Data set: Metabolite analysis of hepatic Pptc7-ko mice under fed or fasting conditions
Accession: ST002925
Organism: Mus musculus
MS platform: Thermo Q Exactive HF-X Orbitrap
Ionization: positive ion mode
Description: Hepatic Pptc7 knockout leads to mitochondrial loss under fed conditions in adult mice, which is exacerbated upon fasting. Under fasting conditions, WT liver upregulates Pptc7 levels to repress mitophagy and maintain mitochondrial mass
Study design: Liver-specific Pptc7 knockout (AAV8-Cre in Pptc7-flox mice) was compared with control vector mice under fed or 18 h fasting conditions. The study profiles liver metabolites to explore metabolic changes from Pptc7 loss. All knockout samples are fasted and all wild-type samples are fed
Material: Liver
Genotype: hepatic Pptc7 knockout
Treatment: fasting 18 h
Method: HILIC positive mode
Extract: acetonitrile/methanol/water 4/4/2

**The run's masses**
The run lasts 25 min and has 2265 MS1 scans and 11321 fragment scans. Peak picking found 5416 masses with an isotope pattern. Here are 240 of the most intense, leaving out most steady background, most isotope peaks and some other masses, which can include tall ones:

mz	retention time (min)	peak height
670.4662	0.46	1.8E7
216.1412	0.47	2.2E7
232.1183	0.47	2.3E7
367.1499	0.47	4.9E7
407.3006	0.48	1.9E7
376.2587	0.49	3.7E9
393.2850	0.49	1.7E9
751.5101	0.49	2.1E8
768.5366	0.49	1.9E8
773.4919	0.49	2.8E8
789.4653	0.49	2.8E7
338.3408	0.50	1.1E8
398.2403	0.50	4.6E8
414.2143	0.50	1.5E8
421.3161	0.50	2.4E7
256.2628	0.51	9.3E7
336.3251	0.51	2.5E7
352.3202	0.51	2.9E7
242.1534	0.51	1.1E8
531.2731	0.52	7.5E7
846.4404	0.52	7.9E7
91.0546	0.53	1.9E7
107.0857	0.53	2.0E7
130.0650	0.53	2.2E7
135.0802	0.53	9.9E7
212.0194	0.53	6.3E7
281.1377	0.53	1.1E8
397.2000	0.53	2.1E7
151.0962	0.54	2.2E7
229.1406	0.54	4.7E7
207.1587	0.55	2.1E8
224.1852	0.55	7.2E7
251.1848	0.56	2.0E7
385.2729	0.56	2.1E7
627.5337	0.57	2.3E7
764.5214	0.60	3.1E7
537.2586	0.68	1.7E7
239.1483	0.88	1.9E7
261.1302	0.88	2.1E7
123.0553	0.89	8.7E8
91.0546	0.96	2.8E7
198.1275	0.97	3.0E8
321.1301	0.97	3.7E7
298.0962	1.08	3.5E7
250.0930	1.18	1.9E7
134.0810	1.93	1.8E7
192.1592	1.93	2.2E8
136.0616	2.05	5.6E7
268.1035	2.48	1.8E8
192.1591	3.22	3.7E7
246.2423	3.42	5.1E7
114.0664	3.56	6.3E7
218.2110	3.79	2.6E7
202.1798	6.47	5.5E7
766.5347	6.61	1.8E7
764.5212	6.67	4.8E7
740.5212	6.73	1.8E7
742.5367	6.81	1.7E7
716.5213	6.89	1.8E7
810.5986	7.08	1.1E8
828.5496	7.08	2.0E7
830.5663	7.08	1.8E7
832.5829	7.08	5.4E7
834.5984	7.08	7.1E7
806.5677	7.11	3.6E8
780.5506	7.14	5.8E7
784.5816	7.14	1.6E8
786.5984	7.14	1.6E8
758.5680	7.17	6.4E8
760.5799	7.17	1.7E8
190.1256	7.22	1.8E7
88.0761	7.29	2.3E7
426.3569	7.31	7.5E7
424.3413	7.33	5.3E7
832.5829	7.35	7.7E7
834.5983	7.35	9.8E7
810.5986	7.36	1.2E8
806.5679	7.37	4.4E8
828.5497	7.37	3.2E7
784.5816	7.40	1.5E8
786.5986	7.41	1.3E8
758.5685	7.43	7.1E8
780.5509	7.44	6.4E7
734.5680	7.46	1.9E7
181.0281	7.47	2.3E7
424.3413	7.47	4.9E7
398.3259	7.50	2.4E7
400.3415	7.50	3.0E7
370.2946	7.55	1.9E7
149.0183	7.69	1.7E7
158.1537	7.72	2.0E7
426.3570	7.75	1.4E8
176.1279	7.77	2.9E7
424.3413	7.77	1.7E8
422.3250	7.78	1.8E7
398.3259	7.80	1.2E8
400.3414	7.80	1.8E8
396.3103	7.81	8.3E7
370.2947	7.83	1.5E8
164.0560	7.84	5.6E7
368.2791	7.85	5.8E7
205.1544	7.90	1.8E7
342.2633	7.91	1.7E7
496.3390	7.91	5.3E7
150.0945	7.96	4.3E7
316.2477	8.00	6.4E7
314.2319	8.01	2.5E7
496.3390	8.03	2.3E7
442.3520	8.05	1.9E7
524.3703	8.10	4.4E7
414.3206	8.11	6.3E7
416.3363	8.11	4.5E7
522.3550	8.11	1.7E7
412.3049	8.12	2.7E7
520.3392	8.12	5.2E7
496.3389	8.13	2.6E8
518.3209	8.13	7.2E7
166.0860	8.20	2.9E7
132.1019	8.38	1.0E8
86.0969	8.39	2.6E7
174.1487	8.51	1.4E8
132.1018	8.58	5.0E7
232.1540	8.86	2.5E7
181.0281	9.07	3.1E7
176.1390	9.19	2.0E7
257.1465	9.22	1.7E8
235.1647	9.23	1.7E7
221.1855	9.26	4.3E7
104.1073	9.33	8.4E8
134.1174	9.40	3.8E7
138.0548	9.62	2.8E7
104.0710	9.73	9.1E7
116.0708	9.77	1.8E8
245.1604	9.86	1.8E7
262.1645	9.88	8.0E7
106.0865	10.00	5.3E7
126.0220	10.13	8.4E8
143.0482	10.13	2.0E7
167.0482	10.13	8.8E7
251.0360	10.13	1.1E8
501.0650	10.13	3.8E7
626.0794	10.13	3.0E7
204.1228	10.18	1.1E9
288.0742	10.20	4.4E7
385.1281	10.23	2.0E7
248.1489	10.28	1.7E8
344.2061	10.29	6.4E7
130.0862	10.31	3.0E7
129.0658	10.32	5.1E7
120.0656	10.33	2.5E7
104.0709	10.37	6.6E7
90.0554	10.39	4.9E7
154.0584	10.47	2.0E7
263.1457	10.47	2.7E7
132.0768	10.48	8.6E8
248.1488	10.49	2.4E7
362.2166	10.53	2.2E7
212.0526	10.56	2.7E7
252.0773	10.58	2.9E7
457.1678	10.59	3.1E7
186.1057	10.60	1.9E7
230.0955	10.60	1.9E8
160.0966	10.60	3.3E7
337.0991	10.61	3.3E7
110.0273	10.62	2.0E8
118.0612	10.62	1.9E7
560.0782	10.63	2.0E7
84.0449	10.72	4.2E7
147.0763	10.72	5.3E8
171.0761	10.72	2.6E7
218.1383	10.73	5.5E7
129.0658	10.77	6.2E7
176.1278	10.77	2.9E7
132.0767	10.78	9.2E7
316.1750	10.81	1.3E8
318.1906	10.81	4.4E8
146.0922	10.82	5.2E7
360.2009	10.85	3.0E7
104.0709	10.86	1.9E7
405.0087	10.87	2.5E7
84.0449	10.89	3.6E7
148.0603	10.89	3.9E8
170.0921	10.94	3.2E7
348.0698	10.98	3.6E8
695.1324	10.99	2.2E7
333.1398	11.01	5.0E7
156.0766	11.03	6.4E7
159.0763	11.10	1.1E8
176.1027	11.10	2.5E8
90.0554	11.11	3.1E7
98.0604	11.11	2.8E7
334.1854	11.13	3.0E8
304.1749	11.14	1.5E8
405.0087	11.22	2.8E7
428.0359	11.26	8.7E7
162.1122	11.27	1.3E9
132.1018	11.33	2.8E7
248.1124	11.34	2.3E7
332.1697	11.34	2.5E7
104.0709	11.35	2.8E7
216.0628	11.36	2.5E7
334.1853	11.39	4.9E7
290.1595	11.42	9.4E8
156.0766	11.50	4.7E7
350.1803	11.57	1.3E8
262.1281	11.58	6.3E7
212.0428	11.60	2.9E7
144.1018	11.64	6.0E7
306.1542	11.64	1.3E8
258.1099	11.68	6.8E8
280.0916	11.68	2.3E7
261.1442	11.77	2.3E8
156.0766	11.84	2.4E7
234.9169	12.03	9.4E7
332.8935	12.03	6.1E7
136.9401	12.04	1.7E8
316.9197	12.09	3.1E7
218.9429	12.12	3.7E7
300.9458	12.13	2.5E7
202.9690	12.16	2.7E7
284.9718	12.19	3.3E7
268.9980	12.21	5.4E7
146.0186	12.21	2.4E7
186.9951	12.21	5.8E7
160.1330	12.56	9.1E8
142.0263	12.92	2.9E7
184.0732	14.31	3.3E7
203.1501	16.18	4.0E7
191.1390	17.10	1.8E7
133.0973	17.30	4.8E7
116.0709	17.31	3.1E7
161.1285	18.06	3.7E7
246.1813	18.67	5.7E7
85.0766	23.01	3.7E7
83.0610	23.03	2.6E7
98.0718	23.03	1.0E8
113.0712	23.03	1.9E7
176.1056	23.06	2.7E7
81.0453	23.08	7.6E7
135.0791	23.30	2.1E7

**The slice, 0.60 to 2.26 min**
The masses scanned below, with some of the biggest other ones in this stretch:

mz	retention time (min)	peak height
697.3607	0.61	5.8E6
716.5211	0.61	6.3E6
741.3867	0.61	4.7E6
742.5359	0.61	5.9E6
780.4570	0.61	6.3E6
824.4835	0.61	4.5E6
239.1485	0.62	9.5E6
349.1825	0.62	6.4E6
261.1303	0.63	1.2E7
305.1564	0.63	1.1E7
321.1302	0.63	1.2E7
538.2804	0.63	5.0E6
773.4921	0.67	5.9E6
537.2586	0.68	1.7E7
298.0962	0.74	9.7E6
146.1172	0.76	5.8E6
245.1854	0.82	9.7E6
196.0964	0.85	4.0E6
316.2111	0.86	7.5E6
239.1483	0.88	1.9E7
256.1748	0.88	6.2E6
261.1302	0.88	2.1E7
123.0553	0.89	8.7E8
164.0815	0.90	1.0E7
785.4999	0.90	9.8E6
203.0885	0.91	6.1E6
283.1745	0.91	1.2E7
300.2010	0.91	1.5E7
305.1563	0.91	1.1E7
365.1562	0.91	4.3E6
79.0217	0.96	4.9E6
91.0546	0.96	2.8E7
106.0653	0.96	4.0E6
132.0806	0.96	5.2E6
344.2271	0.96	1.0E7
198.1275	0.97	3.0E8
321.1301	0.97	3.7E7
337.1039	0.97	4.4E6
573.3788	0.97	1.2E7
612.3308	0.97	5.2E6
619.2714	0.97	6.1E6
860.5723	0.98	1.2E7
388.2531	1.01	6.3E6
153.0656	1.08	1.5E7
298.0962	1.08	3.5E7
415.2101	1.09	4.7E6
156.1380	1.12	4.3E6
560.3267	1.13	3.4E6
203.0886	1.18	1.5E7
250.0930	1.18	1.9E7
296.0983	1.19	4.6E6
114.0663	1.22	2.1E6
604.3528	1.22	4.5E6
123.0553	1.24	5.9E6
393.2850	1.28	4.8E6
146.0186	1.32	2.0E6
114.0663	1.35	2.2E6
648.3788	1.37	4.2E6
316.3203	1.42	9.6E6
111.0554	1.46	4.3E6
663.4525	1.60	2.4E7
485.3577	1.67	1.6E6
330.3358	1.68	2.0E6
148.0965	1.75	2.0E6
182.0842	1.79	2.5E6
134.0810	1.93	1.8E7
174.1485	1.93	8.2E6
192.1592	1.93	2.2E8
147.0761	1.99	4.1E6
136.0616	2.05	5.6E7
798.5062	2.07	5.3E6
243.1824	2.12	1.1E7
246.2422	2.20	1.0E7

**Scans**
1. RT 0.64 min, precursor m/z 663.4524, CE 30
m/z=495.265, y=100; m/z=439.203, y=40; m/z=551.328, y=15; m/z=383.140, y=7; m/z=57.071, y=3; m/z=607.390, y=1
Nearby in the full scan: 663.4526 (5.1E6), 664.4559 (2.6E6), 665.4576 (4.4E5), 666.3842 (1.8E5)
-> Tris(2,4-di-tert-butylphenyl)phosphate, C42H63O4P, [M+H]+, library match (level 2). SMILES CC(C)(C)c1ccc(OP(=O)(Oc2ccc(C(C)(C)C)cc2C(C)(C)C)Oc2ccc(C(C)(C)C)cc2C(C)(C)C)c(C(C)(C)C)c1 Stereochemistry is not determined.
Peaks:
- 383.140: C22H24O4P+
- 439.203: C26H32O4P+
- 495.265: C30H40O4P+
- 551.328: C34H48O4P+
- 607.390: C38H56O4P+ loss of C4H8

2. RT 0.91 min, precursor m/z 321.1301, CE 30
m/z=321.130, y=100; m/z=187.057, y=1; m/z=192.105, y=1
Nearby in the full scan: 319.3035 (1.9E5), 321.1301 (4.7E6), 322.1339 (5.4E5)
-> Tentative composition C12H26KO7+. Another ion of the same compound would help confirm this.

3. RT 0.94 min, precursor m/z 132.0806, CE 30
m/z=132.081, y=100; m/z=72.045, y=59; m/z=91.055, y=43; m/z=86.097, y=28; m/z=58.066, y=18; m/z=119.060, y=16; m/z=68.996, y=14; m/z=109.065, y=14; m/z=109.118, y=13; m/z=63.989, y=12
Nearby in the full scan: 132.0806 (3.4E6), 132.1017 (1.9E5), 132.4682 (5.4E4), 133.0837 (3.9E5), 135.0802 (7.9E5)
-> Tentative composition C9H10N+.

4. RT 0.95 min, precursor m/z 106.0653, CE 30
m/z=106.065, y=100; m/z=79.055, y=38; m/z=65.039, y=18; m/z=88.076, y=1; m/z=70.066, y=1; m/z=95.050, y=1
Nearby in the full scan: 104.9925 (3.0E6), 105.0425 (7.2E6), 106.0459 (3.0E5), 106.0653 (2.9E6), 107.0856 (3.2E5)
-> Tentative composition C7H8N+. Estimated probability 0.74.
Peaks:
- 65.039: C5H5+ loss of C2H3N
- 79.055: C6H7+ loss of HCN
- 106.065: precursor

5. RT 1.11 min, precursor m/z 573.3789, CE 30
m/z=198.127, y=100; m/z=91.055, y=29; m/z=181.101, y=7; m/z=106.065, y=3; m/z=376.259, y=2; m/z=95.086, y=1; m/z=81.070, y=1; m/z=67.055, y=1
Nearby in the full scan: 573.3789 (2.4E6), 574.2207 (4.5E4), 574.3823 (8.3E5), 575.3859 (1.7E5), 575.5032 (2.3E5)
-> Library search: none. Candidate ion formulas, none certain: C35H49N4O3+ 0.11. By mass alone: 91.055 C7H7+.

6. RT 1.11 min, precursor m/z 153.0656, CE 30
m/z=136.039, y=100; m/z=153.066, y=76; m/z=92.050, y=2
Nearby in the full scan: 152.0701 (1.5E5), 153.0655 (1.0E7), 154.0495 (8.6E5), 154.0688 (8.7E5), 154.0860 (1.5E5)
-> Likely formula C7H8N2O2 ([M+H]+, ion C7H9N2O2+). Estimated probability 0.87.
Peaks:
- 136.039: C7H6NO2+ loss of NH3
- 153.066: precursor
Possible structures for C7H8N2O2 [M+H]+ (probability):
- N1-Methyl-4-pyridone-3-carboxamide, Cn1ccc(=O)c(C(N)=O)c1: 0.38
- 2,5-dihydroxybenzenecarboximidamide, N=C(N)c1cc(O)ccc1O: 0.04
- not listed: 0.58

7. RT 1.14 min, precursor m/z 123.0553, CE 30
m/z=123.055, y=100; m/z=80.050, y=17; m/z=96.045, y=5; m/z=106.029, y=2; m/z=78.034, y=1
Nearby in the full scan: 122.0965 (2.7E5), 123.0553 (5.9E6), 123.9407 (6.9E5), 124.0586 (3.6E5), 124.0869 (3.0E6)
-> Likely Nicotinamide, NC(=O)c1cccnc1 or a close isomer (C6H6N2O, [M+H]+). Estimated probability 0.73.
Peaks:
- 78.034: C5H4N+ loss of CH3NO
- 80.050: C5H6N+ loss of HNCO
- 96.045: C5H6NO+ loss of HCN
- 106.029: C6H4NO+ loss of NH3
- 123.055: precursor
Possible structures for C6H6N2O [M+H]+ (probability):
- Nicotinamide, NC(=O)c1cccnc1: 0.45
- not listed: 0.55

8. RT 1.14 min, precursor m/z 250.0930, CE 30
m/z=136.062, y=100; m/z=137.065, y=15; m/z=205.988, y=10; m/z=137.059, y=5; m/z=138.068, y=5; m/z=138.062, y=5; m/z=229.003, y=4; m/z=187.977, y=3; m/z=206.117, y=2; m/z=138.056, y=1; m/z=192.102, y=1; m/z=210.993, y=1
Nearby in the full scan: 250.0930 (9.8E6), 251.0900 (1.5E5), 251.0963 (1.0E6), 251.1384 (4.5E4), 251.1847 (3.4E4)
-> Composition C10H12N5O3+; not identified further. Estimated probability 0.92.
Peaks:
- 136.062: C5H6N5+

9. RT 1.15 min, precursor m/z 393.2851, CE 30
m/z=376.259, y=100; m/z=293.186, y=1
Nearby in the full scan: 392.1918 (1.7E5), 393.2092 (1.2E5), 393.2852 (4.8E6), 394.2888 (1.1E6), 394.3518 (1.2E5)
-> Tentative composition C21H37N4O3+. Estimated probability 0.63.
Peaks:
- 376.259: C21H34N3O3+ loss of NH3
Possible structures for C21H33N3O3 [M+NH4]+ (probability):
- CC(C)(C)C(=O)Nc1cc(NC(=O)C(C)(C)C)cc(NC(=O)C(C)(C)C)c1: 0.45
- not listed: 0.55

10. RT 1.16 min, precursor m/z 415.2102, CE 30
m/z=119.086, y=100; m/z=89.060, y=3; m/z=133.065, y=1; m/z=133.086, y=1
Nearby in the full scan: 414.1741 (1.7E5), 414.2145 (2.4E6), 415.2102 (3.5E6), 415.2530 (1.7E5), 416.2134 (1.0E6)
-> Composition C24H31O6+; not identified further. Estimated probability 0.92.
Peaks:
- 119.086: C9H11+
Possible structures for C24H32O7 [M+H-H2O]+ (probability):
- Schizandrin, COc1cc2c(c(OC)c1OC)-c1c(cc(OC)c(OC)c1OC)CC(C)(O)C(C)C2: 0.27
- not listed: 0.73

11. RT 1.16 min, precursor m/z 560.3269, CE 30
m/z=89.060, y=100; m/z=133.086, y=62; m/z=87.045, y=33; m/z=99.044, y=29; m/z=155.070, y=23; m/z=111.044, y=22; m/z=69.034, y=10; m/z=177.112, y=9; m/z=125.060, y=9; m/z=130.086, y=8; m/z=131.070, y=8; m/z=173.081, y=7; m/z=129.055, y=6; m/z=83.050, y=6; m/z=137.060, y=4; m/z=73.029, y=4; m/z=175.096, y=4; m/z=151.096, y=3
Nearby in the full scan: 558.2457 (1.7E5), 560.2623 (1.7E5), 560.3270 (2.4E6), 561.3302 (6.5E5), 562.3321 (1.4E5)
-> Likely formula C24H46O13 ([M+NH4]+, ion C24H50NO13+). Estimated probability 0.98.
Peaks:
- 69.034: C4H5O+
- 73.029: C3H5O2+
- 83.050: C5H7O+
- 87.045: C4H7O2+
- 89.060: C4H9O2+
- 99.044: C5H7O2+
- 111.044: C6H7O2+
- 125.060: C7H9O2+
- 129.055: C6H9O3+
- 131.070: C6H11O3+
- 133.086: C6H13O3+
- 137.060: C8H9O2+
- 155.070: C8H11O3+
- 173.081: C8H13O4+
- 177.112: C8H17O4+

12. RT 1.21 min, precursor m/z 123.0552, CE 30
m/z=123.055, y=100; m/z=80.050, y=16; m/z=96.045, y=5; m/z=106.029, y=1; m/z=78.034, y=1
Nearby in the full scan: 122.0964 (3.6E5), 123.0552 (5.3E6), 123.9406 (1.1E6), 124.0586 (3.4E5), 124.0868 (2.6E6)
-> Likely Nicotinamide, NC(=O)c1cccnc1 or a close isomer (C6H6N2O, [M+H]+). Estimated probability 0.73. Likely class: Pyridines and derivatives.
Peaks:
- 78.034: C5H4N+ loss of CH3NO
- 80.050: C5H6N+ loss of HNCO
- 96.045: C5H6NO+ loss of HCN
- 106.029: C6H4NO+ loss of NH3
- 123.055: precursor
Possible structures for C6H6N2O [M+H]+ (probability):
- Nicotinamide, NC(=O)c1cccnc1: 0.45
- not listed: 0.55

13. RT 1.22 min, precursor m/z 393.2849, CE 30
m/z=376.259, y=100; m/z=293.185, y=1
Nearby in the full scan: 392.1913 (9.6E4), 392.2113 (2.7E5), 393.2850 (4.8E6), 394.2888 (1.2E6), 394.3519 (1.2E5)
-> Tentative composition C21H37N4O3+. Estimated probability 0.63.
Peaks:
- 376.259: C21H34N3O3+ loss of NH3
Possible structures for C21H33N3O3 [M+NH4]+ (probability):
- CC(C)(C)C(=O)Nc1cc(NC(=O)C(C)(C)C)cc(NC(=O)C(C)(C)C)c1: 0.45
- not listed: 0.55

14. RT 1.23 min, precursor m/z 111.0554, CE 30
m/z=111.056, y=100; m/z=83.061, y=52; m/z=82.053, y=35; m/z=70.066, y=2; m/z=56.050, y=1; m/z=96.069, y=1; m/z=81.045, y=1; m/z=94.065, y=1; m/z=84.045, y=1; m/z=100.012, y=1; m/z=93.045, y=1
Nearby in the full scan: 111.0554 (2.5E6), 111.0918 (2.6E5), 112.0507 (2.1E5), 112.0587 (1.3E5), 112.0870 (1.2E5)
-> [M+H]+ of C5H6N2O; best candidate, uncertain: Imidazole-4-acetaldehyde, O=CCc1c[nH]cn1. Estimated probability 0.59.
Peaks:
- 83.061: C4H7N2+ loss of CO
- 111.056: precursor
Possible structures for C5H6N2O [M+H]+ (probability):
- Imidazole-4-acetaldehyde, O=CCc1c[nH]cn1: 0.59
- not listed: 0.41

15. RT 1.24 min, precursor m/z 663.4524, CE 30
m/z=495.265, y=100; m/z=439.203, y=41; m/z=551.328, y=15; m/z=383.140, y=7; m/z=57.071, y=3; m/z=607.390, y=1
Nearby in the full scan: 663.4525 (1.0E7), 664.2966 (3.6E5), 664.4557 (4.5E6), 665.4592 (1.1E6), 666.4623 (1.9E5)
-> [M+H]+ of C42H63O4P; best candidate, uncertain: Tris(2,4-di-tert-butylphenyl)phosphate, CC(C)(C)c1ccc(OP(=O)(Oc2ccc(C(C)(C)C)cc2C(C)(C)C)Oc2ccc(C(C)(C)C)cc2C(C)(C)C)c(C(C)(C)C)c1. Estimated probability 0.51. Likely class: Organic phosphoric acids and derivatives.
Peaks:
- 383.140: C22H24O4P+
- 439.203: C26H32O4P+
- 495.265: C30H40O4P+
- 551.328: C34H48O4P+
Possible structures for C42H63O4P [M+H]+ (probability):
- Tris(2,4-di-tert-butylphenyl)phosphate, CC(C)(C)c1ccc(OP(=O)(Oc2ccc(C(C)(C)C)cc2C(C)(C)C)Oc2ccc(C(C)(C)C)cc2C(C)(C)C)c(C(C)(C)C)c1: 0.51
- tris(3,5-ditert-butylphenyl) phosphate, CC(C)(C)c1cc(OP(=O)(Oc2cc(C(C)(C)C)cc(C(C)(C)C)c2)Oc2cc(C(C)(C)C)cc(C(C)(C)C)c2)cc(C(C)(C)C)c1: 0.04
- not listed: 0.45

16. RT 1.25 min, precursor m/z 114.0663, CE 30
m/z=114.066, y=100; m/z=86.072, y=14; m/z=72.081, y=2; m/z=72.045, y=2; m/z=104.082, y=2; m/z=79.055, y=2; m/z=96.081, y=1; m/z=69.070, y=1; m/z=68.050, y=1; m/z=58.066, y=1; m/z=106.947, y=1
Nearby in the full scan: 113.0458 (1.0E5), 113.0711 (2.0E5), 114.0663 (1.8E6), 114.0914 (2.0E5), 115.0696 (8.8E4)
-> Tentatively Creatinine, CN1CC(=O)NC1=N or a related isomer (C4H7N3O, [M+H]+). Estimated probability 0.53.
Peaks:
- 58.066: C3H8N+ loss of CN2O
- 72.045: C3H6NO+ loss of CH2N2
- 86.072: C3H8N3+ loss of CO
- 114.066: precursor
Possible structures (probability):
- Creatinine, CN1CC(=O)NC1=N as [M+H]+: 0.27
- Creatine, CN(CC(=O)O)C(=N)N as [M+H-H2O]+: 0.07
- not listed: 0.66

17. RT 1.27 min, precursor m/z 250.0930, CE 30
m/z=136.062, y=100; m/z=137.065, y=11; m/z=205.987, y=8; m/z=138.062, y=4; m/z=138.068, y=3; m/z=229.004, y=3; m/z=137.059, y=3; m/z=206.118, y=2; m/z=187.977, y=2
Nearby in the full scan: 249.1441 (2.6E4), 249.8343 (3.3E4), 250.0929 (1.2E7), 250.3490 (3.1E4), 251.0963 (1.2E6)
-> Composition C10H12N5O3+; not identified further. Estimated probability 0.92.
Peaks:
- 136.062: C5H6N5+

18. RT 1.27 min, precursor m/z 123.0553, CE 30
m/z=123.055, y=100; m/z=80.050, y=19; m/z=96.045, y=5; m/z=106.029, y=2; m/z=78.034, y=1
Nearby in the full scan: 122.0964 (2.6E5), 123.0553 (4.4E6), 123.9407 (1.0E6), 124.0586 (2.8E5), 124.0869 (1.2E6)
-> Likely Nicotinamide, NC(=O)c1cccnc1 or a close isomer (C6H6N2O, [M+H]+). Estimated probability 0.73. Likely class: Pyridines and derivatives.
Peaks:
- 78.034: C5H4N+ loss of CH3NO
- 80.050: C5H6N+ loss of HNCO
- 96.045: C5H6NO+ loss of HCN
- 106.029: C6H4NO+ loss of NH3
- 123.055: precursor
Possible structures for C6H6N2O [M+H]+ (probability):
- Nicotinamide, NC(=O)c1cccnc1: 0.45
- not listed: 0.55

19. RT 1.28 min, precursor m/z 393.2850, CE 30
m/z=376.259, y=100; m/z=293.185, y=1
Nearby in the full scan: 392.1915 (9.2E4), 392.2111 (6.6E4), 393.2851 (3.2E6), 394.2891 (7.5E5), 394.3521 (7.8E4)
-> Tentative composition C21H37N4O3+. Estimated probability 0.63.
Peaks:
- 376.259: C21H34N3O3+ loss of NH3
Possible structures for C21H33N3O3 [M+NH4]+ (probability):
- CC(C)(C)C(=O)Nc1cc(NC(=O)C(C)(C)C)cc(NC(=O)C(C)(C)C)c1: 0.45
- not listed: 0.55

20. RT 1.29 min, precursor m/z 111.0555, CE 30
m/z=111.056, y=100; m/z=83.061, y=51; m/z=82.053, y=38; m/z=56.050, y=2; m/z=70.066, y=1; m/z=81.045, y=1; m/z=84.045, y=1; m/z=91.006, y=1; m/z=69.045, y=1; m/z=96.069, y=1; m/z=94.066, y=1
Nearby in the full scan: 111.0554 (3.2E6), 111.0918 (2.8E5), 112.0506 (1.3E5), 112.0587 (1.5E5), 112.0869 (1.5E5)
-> [M+H]+ of C5H6N2O; best candidate, uncertain: Imidazole-4-acetaldehyde, O=CCc1c[nH]cn1. Estimated probability 0.59.
Peaks:
- 83.061: C4H7N2+ loss of CO
- 111.056: precursor
Possible structures for C5H6N2O [M+H]+ (probability):
- Imidazole-4-acetaldehyde, O=CCc1c[nH]cn1: 0.59
- not listed: 0.41

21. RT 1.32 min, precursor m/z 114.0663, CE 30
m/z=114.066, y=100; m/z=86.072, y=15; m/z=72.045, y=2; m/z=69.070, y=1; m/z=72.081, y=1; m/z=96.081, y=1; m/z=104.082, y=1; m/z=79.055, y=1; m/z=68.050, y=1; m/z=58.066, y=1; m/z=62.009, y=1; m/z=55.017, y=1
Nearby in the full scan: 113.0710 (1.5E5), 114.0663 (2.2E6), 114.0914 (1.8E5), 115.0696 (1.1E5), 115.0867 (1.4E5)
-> Tentatively Creatinine, CN1CC(=O)NC1=N or a related isomer (C4H7N3O, [M+H]+). Estimated probability 0.53.
Peaks:
- 58.066: C3H8N+ loss of CN2O
- 72.045: C3H6NO+ loss of CH2N2
- 86.072: C3H8N3+ loss of CO
- 114.066: precursor
Possible structures (probability):
- Creatinine, CN1CC(=O)NC1=N as [M+H]+: 0.27
- Creatine, CN(CC(=O)O)C(=N)N as [M+H-H2O]+: 0.07
- not listed: 0.66

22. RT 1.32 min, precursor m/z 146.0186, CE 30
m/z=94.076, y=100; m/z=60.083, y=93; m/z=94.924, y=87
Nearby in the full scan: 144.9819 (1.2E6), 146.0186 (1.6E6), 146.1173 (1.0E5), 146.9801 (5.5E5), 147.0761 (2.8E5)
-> Reads as inorganic or metal-containing ion. This scan alone may not settle the call. Estimated probability 0.78.

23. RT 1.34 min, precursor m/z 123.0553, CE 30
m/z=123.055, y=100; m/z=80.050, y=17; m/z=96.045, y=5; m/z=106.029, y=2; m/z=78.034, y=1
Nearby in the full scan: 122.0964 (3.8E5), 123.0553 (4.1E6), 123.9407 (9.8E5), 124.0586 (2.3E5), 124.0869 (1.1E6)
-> Likely Nicotinamide, NC(=O)c1cccnc1 or a close isomer (C6H6N2O, [M+H]+). Estimated probability 0.73.
Peaks:
- 78.034: C5H4N+ loss of CH3NO
- 80.050: C5H6N+ loss of HNCO
- 96.045: C5H6NO+ loss of HCN
- 106.029: C6H4NO+ loss of NH3
- 123.055: precursor
Possible structures for C6H6N2O [M+H]+ (probability):
- Nicotinamide, NC(=O)c1cccnc1: 0.45
- not listed: 0.55

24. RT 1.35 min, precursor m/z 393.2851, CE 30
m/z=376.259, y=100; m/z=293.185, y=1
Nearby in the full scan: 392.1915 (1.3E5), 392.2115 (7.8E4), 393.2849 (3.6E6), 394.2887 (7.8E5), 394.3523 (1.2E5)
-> Tentative composition C21H37N4O3+. Estimated probability 0.63.
Peaks:
- 376.259: C21H34N3O3+ loss of NH3
Possible structures for C21H33N3O3 [M+NH4]+ (probability):
- CC(C)(C)C(=O)Nc1cc(NC(=O)C(C)(C)C)cc(NC(=O)C(C)(C)C)c1: 0.45
- not listed: 0.55

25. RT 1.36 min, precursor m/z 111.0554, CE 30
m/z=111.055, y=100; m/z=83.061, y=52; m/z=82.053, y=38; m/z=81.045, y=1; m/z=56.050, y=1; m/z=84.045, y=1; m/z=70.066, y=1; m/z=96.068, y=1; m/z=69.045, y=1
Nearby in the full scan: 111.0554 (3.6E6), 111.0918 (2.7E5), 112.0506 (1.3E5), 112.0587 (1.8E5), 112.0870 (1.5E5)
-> [M+H]+ of C5H6N2O; best candidate, uncertain: Imidazole-4-acetaldehyde, O=CCc1c[nH]cn1. Estimated probability 0.59.
Peaks:
- 83.061: C4H7N2+ loss of CO
- 111.055: precursor
Possible structures for C5H6N2O [M+H]+ (probability):
- Imidazole-4-acetaldehyde, O=CCc1c[nH]cn1: 0.59
- not listed: 0.41

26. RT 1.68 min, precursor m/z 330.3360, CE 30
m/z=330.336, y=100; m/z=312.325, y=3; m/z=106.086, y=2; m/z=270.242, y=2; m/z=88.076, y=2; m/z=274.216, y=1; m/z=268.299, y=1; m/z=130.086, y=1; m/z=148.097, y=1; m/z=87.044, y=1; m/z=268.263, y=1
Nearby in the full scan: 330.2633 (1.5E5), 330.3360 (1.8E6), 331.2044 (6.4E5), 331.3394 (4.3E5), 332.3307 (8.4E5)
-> Composition C20H44NO2+; not identified further. Estimated probability 0.99.
Peaks:
- 87.044: C4H7O2+
- 88.076: C4H10NO+
- 106.086: C4H12NO2+
- 268.263: C17H34NO+
- 312.325: C20H42NO+ loss of H2O
- 330.336: precursor
Possible structures for C20H43NO2 [M+H]+ (probability):
- 2-[hexadecyl(2-hydroxyethyl)amino]ethanol, CCCCCCCCCCCCCCCCN(CCO)CCO: 0.10
- not listed: 0.90

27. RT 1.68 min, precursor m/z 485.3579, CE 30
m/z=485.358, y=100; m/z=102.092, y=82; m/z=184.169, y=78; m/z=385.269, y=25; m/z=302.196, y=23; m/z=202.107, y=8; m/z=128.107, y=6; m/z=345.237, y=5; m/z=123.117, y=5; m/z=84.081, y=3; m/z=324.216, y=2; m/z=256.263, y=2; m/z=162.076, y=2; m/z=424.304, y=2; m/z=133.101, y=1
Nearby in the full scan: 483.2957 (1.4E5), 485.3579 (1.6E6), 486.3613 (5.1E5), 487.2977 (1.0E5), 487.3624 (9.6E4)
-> Likely formula C26H48N2O6 ([M+H]+, ion C26H49N2O6+). Estimated probability 0.99. Likely class: Piperidines.
Peaks:
- 84.081: C5H10N+
- 102.092: C5H12NO+
- 123.117: C9H15+
- 128.107: C7H14NO+
- 184.169: C11H22NO+
- 202.107: C9H16NO4+
- 302.196: C15H28NO5+
- 385.269: C20H37N2O5+
- 485.358: precursor
Possible structures for C26H48N2O6 [M+H]+ (probability):
- CC1(C)CC(OC(=O)CCC(=O)OC2CC(C)(C)N(CCO)C(C)(C)C2)CC(C)(C)N1CCO: 0.49
- CCON1C(C)(C)CC(OC(=O)CCC(=O)OC2CC(C)(C)N(OCC)C(C)(C)C2)CC1(C)C: 0.05
- not listed: 0.46

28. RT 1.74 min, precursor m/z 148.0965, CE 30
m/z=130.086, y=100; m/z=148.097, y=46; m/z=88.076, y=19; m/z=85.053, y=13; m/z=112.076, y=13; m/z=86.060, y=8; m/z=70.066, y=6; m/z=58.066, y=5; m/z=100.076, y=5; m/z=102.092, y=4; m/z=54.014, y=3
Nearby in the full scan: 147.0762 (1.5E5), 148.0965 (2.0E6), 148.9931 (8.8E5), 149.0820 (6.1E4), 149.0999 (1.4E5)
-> Composition C6H14NO3+; not identified further. Estimated probability 1.00.
Peaks:
- 58.066: C3H8N+ loss of C3H6O3
- 70.066: C4H8N+ loss of C2H6O3
- 86.060: C4H8NO+ loss of C2H6O2
- 88.076: C4H10NO+ loss of C2H4O2
- 100.076: C5H10NO+ loss of CH4O2
- 102.092: C5H12NO+ loss of CH2O2
- 112.076: C6H10NO+ loss of 2 H2O
- 130.086: C6H12NO2+ loss of H2O
- 148.097: precursor

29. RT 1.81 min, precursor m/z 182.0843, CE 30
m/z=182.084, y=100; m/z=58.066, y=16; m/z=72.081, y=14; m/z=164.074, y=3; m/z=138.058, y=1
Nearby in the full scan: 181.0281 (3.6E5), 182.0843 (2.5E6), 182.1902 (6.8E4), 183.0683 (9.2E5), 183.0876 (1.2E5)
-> Likely formula C6H15NO3S ([M+H]+, ion C6H16NO3S+). Estimated probability 0.97.
Peaks:
- 58.066: C3H8N+
- 72.081: C4H10N+
- 138.058: C4H12NO2S+ loss of C2H4O
- 164.074: C6H14NO2S+ loss of H2O
- 182.084: precursor
Possible structures for C6H15NO3S [M+H]+ (probability):
- CN(C)CCS(=O)(=O)CCO (in silico): 0.14
- not listed: 0.86

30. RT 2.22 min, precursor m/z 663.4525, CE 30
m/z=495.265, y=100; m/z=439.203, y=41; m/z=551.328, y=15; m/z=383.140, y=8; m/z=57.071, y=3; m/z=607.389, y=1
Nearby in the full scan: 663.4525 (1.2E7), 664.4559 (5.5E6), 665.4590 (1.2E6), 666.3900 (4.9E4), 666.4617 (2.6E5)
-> [M+H]+ of C42H63O4P; best candidate, uncertain: Tris(2,4-di-tert-butylphenyl)phosphate, CC(C)(C)c1ccc(OP(=O)(Oc2ccc(C(C)(C)C)cc2C(C)(C)C)Oc2ccc(C(C)(C)C)cc2C(C)(C)C)c(C(C)(C)C)c1. Estimated probability 0.51.
Peaks:
- 383.140: C22H24O4P+
- 439.203: C26H32O4P+
- 495.265: C30H40O4P+
- 551.328: C34H48O4P+
Possible structures for C42H63O4P [M+H]+ (probability):
- Tris(2,4-di-tert-butylphenyl)phosphate, CC(C)(C)c1ccc(OP(=O)(Oc2ccc(C(C)(C)C)cc2C(C)(C)C)Oc2ccc(C(C)(C)C)cc2C(C)(C)C)c(C(C)(C)C)c1: 0.51
- tris(3,5-ditert-butylphenyl) phosphate, CC(C)(C)c1cc(OP(=O)(Oc2cc(C(C)(C)C)cc(C(C)(C)C)c2)Oc2cc(C(C)(C)C)cc(C(C)(C)C)c2)cc(C(C)(C)C)c1: 0.04
- not listed: 0.45

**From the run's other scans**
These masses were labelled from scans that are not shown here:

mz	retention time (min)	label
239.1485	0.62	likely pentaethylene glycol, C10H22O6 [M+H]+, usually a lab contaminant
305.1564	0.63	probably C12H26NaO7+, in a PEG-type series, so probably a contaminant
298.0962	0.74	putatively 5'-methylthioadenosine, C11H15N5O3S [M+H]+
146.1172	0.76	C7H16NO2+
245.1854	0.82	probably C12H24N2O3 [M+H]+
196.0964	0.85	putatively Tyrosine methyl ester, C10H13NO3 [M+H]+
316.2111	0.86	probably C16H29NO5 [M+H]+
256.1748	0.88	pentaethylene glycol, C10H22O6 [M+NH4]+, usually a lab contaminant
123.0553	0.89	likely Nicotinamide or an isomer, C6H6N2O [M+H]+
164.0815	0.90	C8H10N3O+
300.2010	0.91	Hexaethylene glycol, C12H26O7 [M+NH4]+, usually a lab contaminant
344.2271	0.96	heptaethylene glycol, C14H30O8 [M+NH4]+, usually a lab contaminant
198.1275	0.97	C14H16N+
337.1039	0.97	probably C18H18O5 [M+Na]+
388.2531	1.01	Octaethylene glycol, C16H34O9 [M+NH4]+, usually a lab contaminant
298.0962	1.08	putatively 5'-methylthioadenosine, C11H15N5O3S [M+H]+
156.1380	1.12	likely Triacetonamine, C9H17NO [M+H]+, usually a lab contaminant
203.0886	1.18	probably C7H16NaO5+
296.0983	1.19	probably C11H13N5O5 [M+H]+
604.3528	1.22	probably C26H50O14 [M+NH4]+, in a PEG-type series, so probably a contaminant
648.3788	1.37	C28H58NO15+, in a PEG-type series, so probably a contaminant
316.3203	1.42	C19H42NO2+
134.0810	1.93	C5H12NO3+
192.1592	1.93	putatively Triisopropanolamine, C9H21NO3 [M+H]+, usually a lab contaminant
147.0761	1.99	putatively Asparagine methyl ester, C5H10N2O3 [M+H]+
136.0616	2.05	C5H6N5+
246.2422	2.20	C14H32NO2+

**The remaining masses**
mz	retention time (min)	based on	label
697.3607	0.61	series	probably a PEG-type polymer or detergent, one of a series with steps of C2H4O
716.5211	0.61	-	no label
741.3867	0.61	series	probably a PEG-type polymer or detergent, one of a series with steps of C2H4O
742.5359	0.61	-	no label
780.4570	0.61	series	probably a PEG-type polymer or detergent, one of a series with steps of C2H4O
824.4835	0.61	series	probably a PEG-type polymer or detergent, one of a series with steps of C2H4O
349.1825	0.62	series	probably a PEG-type polymer or detergent, one of a series with steps of C2H4O
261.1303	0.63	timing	probably [M+Na]+ of the molecule that gives 239.1485 (likely pentaethylene glycol), usually a lab contaminant
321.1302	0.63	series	probably a PEG-type polymer or detergent, one of a series with steps of C2H4O
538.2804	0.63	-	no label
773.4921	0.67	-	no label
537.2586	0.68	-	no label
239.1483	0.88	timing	probably [M+H]+ of the molecule that gives 256.1748 (pentaethylene glycol), usually a lab contaminant
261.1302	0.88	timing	probably [M+Na]+ of the molecule that gives 256.1748 (pentaethylene glycol), usually a lab contaminant
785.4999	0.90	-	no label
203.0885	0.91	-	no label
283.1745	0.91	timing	probably [M+H]+ of the molecule that gives 300.2010 (Hexaethylene glycol), usually a lab contaminant
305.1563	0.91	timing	probably [M+Na]+ of the molecule that gives 300.2010 (Hexaethylene glycol), usually a lab contaminant
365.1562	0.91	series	probably a PEG-type polymer or detergent, one of a series with steps of C2H4O
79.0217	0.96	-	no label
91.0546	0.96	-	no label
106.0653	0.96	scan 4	tentatively C7H8N+
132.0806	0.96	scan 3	tentatively C9H10N+
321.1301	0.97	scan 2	tentatively C12H26KO7+, in a PEG-type series, so probably a contaminant
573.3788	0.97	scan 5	no label
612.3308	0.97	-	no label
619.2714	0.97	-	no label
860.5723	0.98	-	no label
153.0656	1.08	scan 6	probably C7H8N2O2 [M+H]+
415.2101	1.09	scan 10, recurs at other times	C24H31O6+ (perhaps background, or a peak's tail)
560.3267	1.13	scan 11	probably C24H46O13 [M+NH4]+, in a PEG-type series, so probably a contaminant
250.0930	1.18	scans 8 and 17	C10H12N5O3+
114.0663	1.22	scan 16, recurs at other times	tentatively Creatinine or an isomer, C4H7N3O [M+H]+ (perhaps background, or a peak's tail)
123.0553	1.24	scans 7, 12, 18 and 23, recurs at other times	likely Nicotinamide or an isomer, C6H6N2O [M+H]+ (perhaps background, or a peak's tail)
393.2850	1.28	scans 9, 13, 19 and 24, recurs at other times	tentatively C21H37N4O3+ (perhaps background, or a peak's tail)
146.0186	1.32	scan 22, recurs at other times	probably an inorganic or metal-containing ion (perhaps background, or a peak's tail)
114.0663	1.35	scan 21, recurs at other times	tentatively Creatinine or an isomer, C4H7N3O [M+H]+ (perhaps background, or a peak's tail)
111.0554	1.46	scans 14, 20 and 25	tentatively Imidazole-4-acetaldehyde, C5H6N2O [M+H]+
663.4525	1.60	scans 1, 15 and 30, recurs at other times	putatively Tris(2,4-di-tert-butylphenyl)phosphate, C42H63O4P [M+H]+, usually a lab contaminant (perhaps background, or a peak's tail)
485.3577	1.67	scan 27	probably C26H48N2O6 [M+H]+
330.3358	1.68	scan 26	C20H44NO2+
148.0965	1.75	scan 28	C6H14NO3+
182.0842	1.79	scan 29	probably C6H15NO3S [M+H]+
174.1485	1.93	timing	probably [M+H-H2O]+ of the molecule that gives 192.1592 (putatively Triisopropanolamine), usually a lab contaminant
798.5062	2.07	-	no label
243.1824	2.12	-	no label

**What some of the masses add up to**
- At 0.62 min, 2 masses probably come from one molecule, likely pentaethylene glycol (C10H22O6), usually a lab contaminant: 239.1485 [M+H]+ and 261.1303 [M+Na]+.
- At 0.88 min, 3 masses probably come from one molecule, pentaethylene glycol (C10H22O6), usually a lab contaminant: 256.1748 [M+NH4]+, 239.1483 [M+H]+ and 261.1302 [M+Na]+.
- At 0.91 min, 3 masses probably come from one molecule, Hexaethylene glycol (C12H26O7), usually a lab contaminant: 300.2010 [M+NH4]+, 283.1745 [M+H]+ and 305.1563 [M+Na]+.
- At 1.93 min, 2 masses probably come from one molecule, putatively Triisopropanolamine (C9H21NO3), usually a lab contaminant: 192.1592 [M+H]+ and 174.1485 [M+H-H2O]+.